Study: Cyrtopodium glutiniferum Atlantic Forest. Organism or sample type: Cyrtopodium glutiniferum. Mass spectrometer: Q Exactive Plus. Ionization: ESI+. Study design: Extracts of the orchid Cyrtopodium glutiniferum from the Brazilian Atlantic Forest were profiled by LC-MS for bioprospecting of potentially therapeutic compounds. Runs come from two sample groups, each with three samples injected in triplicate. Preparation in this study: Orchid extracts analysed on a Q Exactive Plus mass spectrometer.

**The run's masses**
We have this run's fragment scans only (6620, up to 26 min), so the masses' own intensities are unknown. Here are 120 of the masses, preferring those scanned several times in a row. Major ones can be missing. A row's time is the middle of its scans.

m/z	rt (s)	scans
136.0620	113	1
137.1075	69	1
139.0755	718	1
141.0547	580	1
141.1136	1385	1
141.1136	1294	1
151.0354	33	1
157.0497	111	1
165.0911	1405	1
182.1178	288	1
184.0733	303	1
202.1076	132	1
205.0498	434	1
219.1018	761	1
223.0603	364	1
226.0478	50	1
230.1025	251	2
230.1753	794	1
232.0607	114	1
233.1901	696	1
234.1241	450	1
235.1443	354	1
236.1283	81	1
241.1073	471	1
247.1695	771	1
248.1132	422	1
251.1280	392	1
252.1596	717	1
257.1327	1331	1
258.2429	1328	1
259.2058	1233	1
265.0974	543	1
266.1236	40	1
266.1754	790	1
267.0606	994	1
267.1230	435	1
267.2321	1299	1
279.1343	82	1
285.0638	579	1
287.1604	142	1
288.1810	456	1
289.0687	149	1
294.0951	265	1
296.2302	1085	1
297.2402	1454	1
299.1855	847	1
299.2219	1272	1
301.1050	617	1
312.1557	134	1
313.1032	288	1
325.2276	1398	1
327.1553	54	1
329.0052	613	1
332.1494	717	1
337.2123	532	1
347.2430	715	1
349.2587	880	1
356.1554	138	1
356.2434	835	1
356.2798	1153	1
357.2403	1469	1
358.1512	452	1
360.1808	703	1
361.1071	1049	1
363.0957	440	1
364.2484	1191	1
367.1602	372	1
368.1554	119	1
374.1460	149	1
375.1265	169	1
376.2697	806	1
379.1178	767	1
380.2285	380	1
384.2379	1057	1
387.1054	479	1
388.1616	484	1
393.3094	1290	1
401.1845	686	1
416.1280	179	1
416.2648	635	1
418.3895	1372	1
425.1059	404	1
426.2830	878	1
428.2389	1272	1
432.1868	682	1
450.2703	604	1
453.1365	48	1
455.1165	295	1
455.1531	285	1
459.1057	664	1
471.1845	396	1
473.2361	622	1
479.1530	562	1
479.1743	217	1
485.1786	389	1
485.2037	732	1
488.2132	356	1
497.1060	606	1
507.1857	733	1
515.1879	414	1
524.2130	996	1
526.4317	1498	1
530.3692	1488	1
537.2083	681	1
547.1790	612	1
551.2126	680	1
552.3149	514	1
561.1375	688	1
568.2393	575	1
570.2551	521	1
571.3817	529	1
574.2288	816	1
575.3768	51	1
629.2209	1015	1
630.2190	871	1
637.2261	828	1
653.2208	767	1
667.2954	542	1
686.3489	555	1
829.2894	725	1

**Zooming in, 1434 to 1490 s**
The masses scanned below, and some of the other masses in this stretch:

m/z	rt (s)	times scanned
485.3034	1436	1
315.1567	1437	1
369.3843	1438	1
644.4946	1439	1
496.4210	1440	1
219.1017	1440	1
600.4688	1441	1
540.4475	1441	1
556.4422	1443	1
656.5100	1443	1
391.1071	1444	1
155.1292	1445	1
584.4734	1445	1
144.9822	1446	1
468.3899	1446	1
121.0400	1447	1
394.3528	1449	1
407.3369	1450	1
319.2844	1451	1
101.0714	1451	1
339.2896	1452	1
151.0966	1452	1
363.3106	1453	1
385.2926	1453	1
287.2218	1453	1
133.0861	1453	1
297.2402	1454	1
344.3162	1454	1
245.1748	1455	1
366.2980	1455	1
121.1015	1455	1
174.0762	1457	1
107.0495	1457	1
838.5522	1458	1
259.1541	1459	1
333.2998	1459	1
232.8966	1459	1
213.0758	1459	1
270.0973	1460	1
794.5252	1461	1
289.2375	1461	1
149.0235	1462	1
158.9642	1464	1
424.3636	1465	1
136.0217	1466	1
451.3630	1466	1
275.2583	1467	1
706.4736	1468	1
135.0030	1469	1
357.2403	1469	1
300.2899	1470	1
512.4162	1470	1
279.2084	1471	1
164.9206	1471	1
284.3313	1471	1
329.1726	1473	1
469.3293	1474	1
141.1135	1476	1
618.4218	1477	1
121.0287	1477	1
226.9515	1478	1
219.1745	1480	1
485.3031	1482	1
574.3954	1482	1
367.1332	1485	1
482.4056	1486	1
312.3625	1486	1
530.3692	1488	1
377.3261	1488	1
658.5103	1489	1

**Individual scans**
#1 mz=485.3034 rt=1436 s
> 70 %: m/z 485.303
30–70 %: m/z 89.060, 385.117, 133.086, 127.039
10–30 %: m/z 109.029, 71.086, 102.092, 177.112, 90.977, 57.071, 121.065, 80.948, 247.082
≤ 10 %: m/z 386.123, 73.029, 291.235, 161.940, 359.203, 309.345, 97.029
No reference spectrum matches. No confident formula. Small ions: 133.086 C6H13O3+, 127.039 C6H7O3+, 121.065 C8H9O+, 109.029 C6H5O2+, 102.092 C5H12NO+, 97.029 C5H5O2+, 89.060 C4H9O2+, 73.029 C3H5O2+, 71.086 C5H11+. Commonly read as 133.086 (polyethylene glycol unit), 89.060 (polyethylene glycol unit), though other structures fit.

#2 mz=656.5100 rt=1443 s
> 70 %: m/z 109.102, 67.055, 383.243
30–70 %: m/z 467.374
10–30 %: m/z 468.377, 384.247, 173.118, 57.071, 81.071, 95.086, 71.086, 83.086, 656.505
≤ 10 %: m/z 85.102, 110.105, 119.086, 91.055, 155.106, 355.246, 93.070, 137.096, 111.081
Ion C37H70NO8+, likely [M+NH4]+ of C37H66O8; structure open. Confidence 0.93. Class: Glycerolipids.
Annotated peaks:
- 57.071 C4H9+
- 67.055 C5H7+
- 71.086 C5H11+
- 81.071 C6H9+
- 83.086 C6H11+
- 85.102 C6H13+
- 91.055 C7H7+
- 95.086 C7H11+
- 109.102 C8H13+
- 119.086 C9H11+
- 173.118 C9H17O3+
- 383.243 C21H35O6+
- 656.505 C37H70NO8+ (precursor)

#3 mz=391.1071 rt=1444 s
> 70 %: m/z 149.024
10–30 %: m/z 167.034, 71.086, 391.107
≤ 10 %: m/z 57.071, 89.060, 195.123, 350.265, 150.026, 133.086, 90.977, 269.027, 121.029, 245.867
Composition C21H21NaO4P+; not identified further. Another ion of the same compound would help confirm this.

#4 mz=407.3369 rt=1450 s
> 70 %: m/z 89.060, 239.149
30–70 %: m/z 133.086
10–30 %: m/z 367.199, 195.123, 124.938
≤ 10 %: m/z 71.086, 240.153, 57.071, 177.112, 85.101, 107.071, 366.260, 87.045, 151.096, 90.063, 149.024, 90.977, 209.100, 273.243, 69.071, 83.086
[M+H]+ of C22H46O6; a weak lead is Laureth-5, CCCCCCCCCCCCOCCOCCOCCOCCOCCO or something close to it. Confidence 0.60. Class: Organooxygen compounds.
Annotated peaks:
- 57.071 C4H9+
- 71.086 C5H11+
- 85.101 C6H13+
- 107.071 C4H11O3+
- 195.123 C8H19O5+
- 239.149 C10H23O6+

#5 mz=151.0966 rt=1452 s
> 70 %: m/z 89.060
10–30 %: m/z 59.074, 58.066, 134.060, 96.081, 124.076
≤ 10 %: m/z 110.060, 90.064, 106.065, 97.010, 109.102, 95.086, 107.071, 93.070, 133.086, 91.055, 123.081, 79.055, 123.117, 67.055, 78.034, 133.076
Likely Triethylene glycol, OCCOCCOCCO (C6H14O4, [M+H]+). Confidence 0.74. Class: Organooxygen compounds. This scan alone may not settle the call.
Annotated peaks:
- 89.060 C4H9O2+ from *CCOCCO
Structure candidates for C6H14O4 [M+H]+, most likely first:
- Triethylene glycol, OCCOCCOCCO 0.74
- not listed 0.26

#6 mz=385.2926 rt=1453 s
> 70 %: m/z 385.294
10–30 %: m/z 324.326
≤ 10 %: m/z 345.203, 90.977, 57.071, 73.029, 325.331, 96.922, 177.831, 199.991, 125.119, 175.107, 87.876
Composition C20H42NaO5+; not identified further. Another ion of the same compound would help confirm this.

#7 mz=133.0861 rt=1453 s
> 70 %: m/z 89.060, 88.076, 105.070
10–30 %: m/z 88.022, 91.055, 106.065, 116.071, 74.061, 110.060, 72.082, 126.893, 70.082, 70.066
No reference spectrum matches. No confident formula. Small ions: 89.060 C4H9O2+, 88.076 C4H10NO+, 74.061 C3H8NO+, 72.082 C4H10N+, 70.066 C4H8N+. Commonly read as 89.060 (polyethylene glycol unit), though other structures fit.

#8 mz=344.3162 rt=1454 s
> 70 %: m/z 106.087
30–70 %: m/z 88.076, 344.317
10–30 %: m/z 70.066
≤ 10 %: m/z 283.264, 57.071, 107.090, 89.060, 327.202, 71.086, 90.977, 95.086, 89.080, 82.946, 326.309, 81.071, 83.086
[M+H]+ of C20H41NO3; probably N,N-bis(2-hydroxyethyl)hexadecanamide, CCCCCCCCCCCCCCCC(=O)N(CCO)CCO or a near isomer. Confidence 0.77. Class: Fatty Acyls.
Annotated peaks:
- 70.066 C4H8N+
- 88.076 C4H10NO+
- 106.087 C4H12NO2+
- 283.264 C18H35O2+
- 344.317 C20H42NO3+ (precursor)

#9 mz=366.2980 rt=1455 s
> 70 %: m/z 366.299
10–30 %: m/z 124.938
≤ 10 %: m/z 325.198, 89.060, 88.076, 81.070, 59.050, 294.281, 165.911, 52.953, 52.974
Comes out with scan 8, and the two masses fit one molecule, C20H41NO3, as [M+H]+ there and [M+Na]+ here. The ion is then C20H41NNaO3+.

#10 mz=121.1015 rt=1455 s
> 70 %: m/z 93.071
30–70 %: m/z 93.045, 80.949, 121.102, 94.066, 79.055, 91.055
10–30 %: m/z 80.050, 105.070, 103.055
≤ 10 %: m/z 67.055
Composition C9H13+; not identified further.

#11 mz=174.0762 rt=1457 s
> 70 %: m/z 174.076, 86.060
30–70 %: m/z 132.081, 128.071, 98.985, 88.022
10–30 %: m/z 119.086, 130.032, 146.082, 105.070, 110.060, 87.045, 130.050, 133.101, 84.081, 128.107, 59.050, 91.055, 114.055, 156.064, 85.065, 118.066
Best ion formula, uncertain: C7H12NO4+.

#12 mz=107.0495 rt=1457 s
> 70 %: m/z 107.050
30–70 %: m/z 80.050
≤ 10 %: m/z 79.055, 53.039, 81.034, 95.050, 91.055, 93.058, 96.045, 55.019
Composition C7H7O+; not identified further. May be an in-source fragment.

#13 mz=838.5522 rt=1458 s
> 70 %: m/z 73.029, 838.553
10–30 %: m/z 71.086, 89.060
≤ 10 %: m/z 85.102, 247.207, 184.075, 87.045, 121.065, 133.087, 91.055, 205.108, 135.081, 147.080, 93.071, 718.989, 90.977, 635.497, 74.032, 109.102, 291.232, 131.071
Ion C42H80NO15+, likely [M+NH4]+ of C42H76O15; structure open. Confidence 0.84.
Annotated peaks:
- 71.086 C5H11+
- 73.029 C3H5O2+
- 85.102 C6H13+
- 87.045 C4H7O2+
- 89.060 C4H9O2+
- 121.065 C8H9O+
- 247.207 C17H27O+
- 838.553 C42H80NO15+ (precursor)
Structure candidates for C42H76O15 [M+NH4]+, most likely first:
- CCCCCCCCCc1ccc(OCCOCCOCCOCCOCCOCCOCCOCCOCCOCCOCCOCCOCCC(=O)O)cc1 0.20
- CCCCCCCCCc1ccc(OCCOCCOCCOCCOCCOCCOCCOCCOCCOCCOCCOCCOCCOC=O)cc1 (in silico) 0.13
- CCCCCCCCCc1ccc(OCCOCCOCCOCCOCCOCCOCCOCCOCCOCCOCCOCCOCC(=O)OC)cc1 0.05
- not listed 0.62

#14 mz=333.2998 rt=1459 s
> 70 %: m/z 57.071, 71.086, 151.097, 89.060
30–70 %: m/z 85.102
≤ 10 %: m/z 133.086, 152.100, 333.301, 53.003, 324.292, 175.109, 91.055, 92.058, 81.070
[M+H]+ of C19H40O4; a weak lead is 2-[2-(2-tridecoxyethoxy)ethoxy]ethanol, CCCCCCCCCCCCCOCCOCCOCCO or something close to it. Confidence 0.64. Class: Organooxygen compounds.
Annotated peaks:
- 53.003 C3HO+
- 57.071 C4H9+
- 71.086 C5H11+
- 81.070 C6H9+
- 85.102 C6H13+
- 91.055 C7H7+
- 151.097 C6H15O4+
- 333.301 C19H41O4+ (precursor)

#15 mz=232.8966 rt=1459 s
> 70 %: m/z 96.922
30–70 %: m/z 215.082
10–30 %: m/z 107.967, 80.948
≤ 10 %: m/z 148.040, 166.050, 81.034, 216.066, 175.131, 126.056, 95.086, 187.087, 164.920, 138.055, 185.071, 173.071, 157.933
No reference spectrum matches. No confident formula.

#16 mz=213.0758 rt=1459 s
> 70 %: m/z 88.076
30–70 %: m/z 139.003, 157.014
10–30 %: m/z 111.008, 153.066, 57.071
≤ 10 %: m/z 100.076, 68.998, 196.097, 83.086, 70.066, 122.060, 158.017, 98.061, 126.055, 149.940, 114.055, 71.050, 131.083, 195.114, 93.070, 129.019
Best ion formula, uncertain: C10H13O5+. Another ion of the same compound would help confirm this. Confidence 0.74.
Annotated peaks:
- 57.071 C4H9+
- 68.998 C3HO2+
- 71.050 C4H7O+
- 83.086 C6H11+
- 111.008 C5H3O3+
- 157.014 C6H5O5+

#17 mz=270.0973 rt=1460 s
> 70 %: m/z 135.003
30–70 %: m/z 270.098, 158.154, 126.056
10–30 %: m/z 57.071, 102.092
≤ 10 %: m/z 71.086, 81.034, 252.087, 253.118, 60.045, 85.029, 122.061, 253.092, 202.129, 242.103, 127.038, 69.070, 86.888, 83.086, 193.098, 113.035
Best ion formula, uncertain: C12H16NO6+. The call may need more than this one scan.

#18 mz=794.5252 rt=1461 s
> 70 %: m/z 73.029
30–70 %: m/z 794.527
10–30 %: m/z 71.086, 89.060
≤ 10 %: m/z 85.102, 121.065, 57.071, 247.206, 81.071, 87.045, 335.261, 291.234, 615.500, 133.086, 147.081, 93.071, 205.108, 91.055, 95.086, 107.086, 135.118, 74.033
Ion C40H76NO14+, likely [M+NH4]+ of C40H72O14; structure open. This scan alone may not settle the call. Confidence 0.76.
Annotated peaks:
- 57.071 C4H9+
- 71.086 C5H11+
- 73.029 C3H5O2+
- 81.071 C6H9+
- 85.102 C6H13+
- 87.045 C4H7O2+
- 89.060 C4H9O2+
- 93.071 C7H9+
- 121.065 C8H9O+
- 133.086 C6H13O3+
- 147.081 C10H11O+
- 205.108 C9H17O5+
- 247.206 C17H27O+
- 291.234 C19H31O2+
- 615.500 C39H67O5+
- 794.527 C40H76NO14+ (precursor)
Structure candidates for C40H72O14 [M+NH4]+, most likely first:
- CCCCCCCCCc1ccc(OCCOCCOCCOCCOCCOCCOCCOCCOCCOCCOCCOCC(=O)OC)cc1 0.08
- CCCCCCCCCc1ccc(OCCOCCOCCOCCOCCOCCOCCOCCOCCOCCOCCOCCC(=O)O)cc1 0.07
- CCCCCCCCCc1ccc(OCCOCCOCCOCCOCCOCCOCCOCCOCCOCCOCCOCCOC=O)cc1 (in silico) 0.05
- not listed 0.80

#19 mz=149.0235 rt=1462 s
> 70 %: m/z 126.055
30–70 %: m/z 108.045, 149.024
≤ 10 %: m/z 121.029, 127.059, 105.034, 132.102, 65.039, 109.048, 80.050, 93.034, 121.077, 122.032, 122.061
Best ion formula, uncertain: C8H5O3+. May be an in-source fragment. Much of the strong signal is not assigned to this ion.

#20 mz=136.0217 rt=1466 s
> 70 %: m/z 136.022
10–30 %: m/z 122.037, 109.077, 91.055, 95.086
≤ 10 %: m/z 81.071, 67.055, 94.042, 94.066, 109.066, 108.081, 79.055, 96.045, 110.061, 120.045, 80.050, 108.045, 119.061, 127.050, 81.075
Best ion formula, uncertain: C7H6NS+. The call may need more than this one scan.

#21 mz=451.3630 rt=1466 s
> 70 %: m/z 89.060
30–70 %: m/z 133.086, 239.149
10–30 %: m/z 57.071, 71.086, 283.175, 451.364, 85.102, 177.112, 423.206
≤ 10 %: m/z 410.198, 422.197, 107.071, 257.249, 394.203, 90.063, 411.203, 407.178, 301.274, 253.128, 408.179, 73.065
[M+H]+ of C24H50O7; a weak lead is Hexaethylene glycol monododecyl ether, CCCCCCCCCCCCOCCOCCOCCOCCOCCOCCO or something close to it. Confidence 0.52. Class: Organooxygen compounds.
Annotated peaks:
- 57.071 C4H9+
- 71.086 C5H11+
- 85.102 C6H13+
- 107.071 C4H11O3+
- 239.149 C10H23O6+
- 257.249 C16H33O2+
- 451.364 C24H51O7+ (precursor)

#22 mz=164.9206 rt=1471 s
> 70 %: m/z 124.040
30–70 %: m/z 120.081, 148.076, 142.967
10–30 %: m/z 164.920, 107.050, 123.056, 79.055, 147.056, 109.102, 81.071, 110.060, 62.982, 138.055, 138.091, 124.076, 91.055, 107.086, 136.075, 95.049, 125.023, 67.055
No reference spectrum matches. No confident formula.

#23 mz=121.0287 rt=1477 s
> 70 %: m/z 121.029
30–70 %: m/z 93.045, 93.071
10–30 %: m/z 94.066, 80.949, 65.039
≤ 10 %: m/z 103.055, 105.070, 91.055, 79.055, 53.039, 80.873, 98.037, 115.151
Composition C7H5O2+; not identified further.

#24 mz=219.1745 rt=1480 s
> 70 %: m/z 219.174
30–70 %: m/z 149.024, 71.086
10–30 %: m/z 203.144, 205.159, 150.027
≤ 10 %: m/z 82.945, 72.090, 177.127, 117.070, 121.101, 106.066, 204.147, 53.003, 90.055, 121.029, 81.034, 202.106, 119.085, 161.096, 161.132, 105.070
Composition C15H23O+; not identified further. Confidence 0.99.
Annotated peaks:
- 53.003 C3HO+
- 71.086 C5H11+
- 81.034 C5H5O+
- 117.070 C9H9+
- 121.101 C9H13+
- 177.127 C12H17O+
- 203.144 C14H19O+
- 205.159 C14H21O+
- 219.174 C15H23O+ (precursor)

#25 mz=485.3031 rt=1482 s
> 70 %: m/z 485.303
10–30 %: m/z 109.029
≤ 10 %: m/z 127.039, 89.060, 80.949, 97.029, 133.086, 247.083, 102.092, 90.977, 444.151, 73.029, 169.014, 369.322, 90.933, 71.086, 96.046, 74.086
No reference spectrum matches. No confident formula. Small ions: 127.039 C6H7O3+, 109.029 C6H5O2+, 102.092 C5H12NO+, 97.029 C5H5O2+, 89.060 C4H9O2+, 71.086 C5H11+. Commonly read as 89.060 (polyethylene glycol unit), though other structures fit.

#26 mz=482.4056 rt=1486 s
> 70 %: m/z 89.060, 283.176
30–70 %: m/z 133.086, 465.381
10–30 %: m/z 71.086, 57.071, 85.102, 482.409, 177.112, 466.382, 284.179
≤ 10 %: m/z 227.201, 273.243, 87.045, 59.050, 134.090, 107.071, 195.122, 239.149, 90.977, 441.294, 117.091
Ion C25H56NO7+, likely [M+NH4]+ of C25H52O7; structure open. Confidence 0.87. Class: Organooxygen compounds.
Annotated peaks:
- 57.071 C4H9+
- 71.086 C5H11+
- 85.102 C6H13+
- 227.201 C14H27O2+
- 283.176 C12H27O7+
- 465.381 C25H53O7+
- 482.409 C25H56NO7+ (precursor)
Structure candidates for C25H52O7 [M+NH4]+, most likely first:
- CCCCCCCCCCCCCOCCOCCOCCOCCOCCOCCO 0.28
- CCCCCCCCCCCC(C)OCCOCCOCCOCCOCCOCCO (in silico) 0.06
- not listed 0.66

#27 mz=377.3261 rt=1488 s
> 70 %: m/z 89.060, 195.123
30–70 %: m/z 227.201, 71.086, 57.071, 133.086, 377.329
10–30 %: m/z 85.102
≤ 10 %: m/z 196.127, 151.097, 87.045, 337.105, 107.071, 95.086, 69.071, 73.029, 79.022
[M+H]+ of C21H44O5; a weak lead is 2-[2-[2-(2-tridecoxyethoxy)ethoxy]ethoxy]ethanol, CCCCCCCCCCCCCOCCOCCOCCOCCO or something close to it. Confidence 0.52. Class: Organooxygen compounds.
Annotated peaks:
- 57.071 C4H9+
- 69.071 C5H9+
- 71.086 C5H11+
- 85.102 C6H13+
- 87.045 C4H7O2+
- 95.086 C7H11+
- 107.071 C4H11O3+
- 151.097 C6H15O4+
- 195.123 C8H19O5+
- 377.329 C21H45O5+ (precursor)
Structure candidates for C21H44O5 [M+H]+, most likely first:
- 2-[2-[2-(2-tridecoxyethoxy)ethoxy]ethoxy]ethanol, CCCCCCCCCCCCCOCCOCCOCCOCCO 0.34
- not listed 0.66

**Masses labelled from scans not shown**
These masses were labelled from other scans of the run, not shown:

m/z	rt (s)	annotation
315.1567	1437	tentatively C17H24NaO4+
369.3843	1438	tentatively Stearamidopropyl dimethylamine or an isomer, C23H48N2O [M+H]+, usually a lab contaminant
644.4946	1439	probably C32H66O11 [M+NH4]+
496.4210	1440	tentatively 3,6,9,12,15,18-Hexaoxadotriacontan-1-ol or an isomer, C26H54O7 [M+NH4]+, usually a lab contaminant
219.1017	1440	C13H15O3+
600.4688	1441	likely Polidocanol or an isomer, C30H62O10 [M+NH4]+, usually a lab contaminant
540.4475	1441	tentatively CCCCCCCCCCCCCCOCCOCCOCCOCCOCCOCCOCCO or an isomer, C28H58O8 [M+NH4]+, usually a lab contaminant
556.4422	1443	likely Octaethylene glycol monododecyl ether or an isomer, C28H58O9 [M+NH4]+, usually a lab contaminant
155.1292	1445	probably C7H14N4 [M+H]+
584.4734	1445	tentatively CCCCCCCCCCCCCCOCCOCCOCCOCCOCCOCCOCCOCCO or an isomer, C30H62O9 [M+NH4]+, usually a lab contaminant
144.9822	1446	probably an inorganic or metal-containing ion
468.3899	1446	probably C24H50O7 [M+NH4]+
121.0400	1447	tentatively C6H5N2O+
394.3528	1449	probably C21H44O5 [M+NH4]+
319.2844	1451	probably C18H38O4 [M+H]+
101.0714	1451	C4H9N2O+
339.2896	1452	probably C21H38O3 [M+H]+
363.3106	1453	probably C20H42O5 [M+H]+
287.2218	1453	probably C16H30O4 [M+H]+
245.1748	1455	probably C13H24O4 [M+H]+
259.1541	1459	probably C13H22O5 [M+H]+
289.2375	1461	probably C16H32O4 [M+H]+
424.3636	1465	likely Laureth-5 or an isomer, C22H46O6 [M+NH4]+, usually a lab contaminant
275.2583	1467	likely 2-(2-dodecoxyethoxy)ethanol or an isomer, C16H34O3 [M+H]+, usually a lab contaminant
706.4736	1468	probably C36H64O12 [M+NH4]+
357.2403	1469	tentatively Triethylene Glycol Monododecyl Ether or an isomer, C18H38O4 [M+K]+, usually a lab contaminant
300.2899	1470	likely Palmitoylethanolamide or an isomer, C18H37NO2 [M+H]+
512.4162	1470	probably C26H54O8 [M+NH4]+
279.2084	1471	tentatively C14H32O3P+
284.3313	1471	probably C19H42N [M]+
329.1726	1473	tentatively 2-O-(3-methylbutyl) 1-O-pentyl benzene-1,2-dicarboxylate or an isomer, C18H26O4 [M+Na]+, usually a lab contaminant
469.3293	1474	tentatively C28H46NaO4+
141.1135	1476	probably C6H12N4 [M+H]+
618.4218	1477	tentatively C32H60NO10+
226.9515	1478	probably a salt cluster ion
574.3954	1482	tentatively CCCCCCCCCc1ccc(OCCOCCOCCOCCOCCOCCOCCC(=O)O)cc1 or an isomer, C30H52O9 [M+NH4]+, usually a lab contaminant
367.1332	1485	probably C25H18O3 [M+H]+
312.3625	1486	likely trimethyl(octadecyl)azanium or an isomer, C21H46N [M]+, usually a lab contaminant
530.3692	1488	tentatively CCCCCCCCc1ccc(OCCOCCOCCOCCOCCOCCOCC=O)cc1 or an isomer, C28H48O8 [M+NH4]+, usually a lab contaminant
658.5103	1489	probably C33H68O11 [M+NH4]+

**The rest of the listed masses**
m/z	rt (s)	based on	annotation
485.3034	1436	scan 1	unassigned
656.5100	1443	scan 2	probably C37H66O8 [M+NH4]+
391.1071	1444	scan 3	probably C21H21NaO4P+
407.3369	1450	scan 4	tentatively Laureth-5 or an isomer, C22H46O6 [M+H]+, usually a lab contaminant
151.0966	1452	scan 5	likely Triethylene glycol, C6H14O4 [M+H]+, usually a lab contaminant
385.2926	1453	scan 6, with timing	probably [M+Na]+ of the molecule that gives 363.3106 (C20H42O5)
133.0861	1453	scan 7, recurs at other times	unassigned (perhaps background, or a peak's tail)
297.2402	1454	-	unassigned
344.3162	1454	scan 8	likely N,N-bis(2-hydroxyethyl)hexadecanamide or an isomer, C20H41NO3 [M+H]+, usually a lab contaminant
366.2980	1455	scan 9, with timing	probably [M+Na]+ of the molecule that gives 344.3162 (likely N,N-bis(2-hydroxyethyl)hexadecanamide or an isomer), usually a lab contaminant
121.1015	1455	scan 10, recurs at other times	probably C9H13+ (perhaps background, or a peak's tail)
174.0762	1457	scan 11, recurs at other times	tentatively C7H12NO4+ (perhaps background, or a peak's tail)
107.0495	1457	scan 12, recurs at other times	probably C7H7O+ (perhaps background, or a peak's tail)
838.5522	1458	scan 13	probably C42H76O15 [M+NH4]+
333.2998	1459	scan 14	tentatively 2-[2-(2-tridecoxyethoxy)ethoxy]ethanol or an isomer, C19H40O4 [M+H]+, usually a lab contaminant
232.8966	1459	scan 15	unassigned
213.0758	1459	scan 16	tentatively C10H13O5+
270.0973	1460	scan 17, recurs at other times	tentatively C12H16NO6+ (perhaps background, or a peak's tail)
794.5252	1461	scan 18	probably C40H72O14 [M+NH4]+
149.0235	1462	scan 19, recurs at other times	tentatively C8H5O3+ (the spectrum may be mixed) (perhaps background, or a peak's tail)
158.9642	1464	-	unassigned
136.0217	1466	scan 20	tentatively C7H6NS+
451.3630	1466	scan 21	tentatively Hexaethylene glycol monododecyl ether or an isomer, C24H50O7 [M+H]+, usually a lab contaminant
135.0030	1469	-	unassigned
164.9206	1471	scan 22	unassigned
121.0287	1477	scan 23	probably C7H5O2+
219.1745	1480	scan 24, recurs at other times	C15H23O+ (perhaps background, or a peak's tail)
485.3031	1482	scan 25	unassigned
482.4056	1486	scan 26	probably C25H52O7 [M+NH4]+
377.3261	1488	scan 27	tentatively 2-[2-[2-(2-tridecoxyethoxy)ethoxy]ethoxy]ethanol or an isomer, C21H44O5 [M+H]+, usually a lab contaminant

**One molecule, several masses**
- At 1453 s, 2 masses probably come from one molecule, C20H42O5: 363.3106 [M+H]+ and 385.2926 [M+Na]+.
- At 1454 s, 2 masses probably come from one molecule, likely N,N-bis(2-hydroxyethyl)hexadecanamide or an isomer (C20H41NO3), usually a lab contaminant: 344.3162 [M+H]+ and 366.2980 [M+Na]+.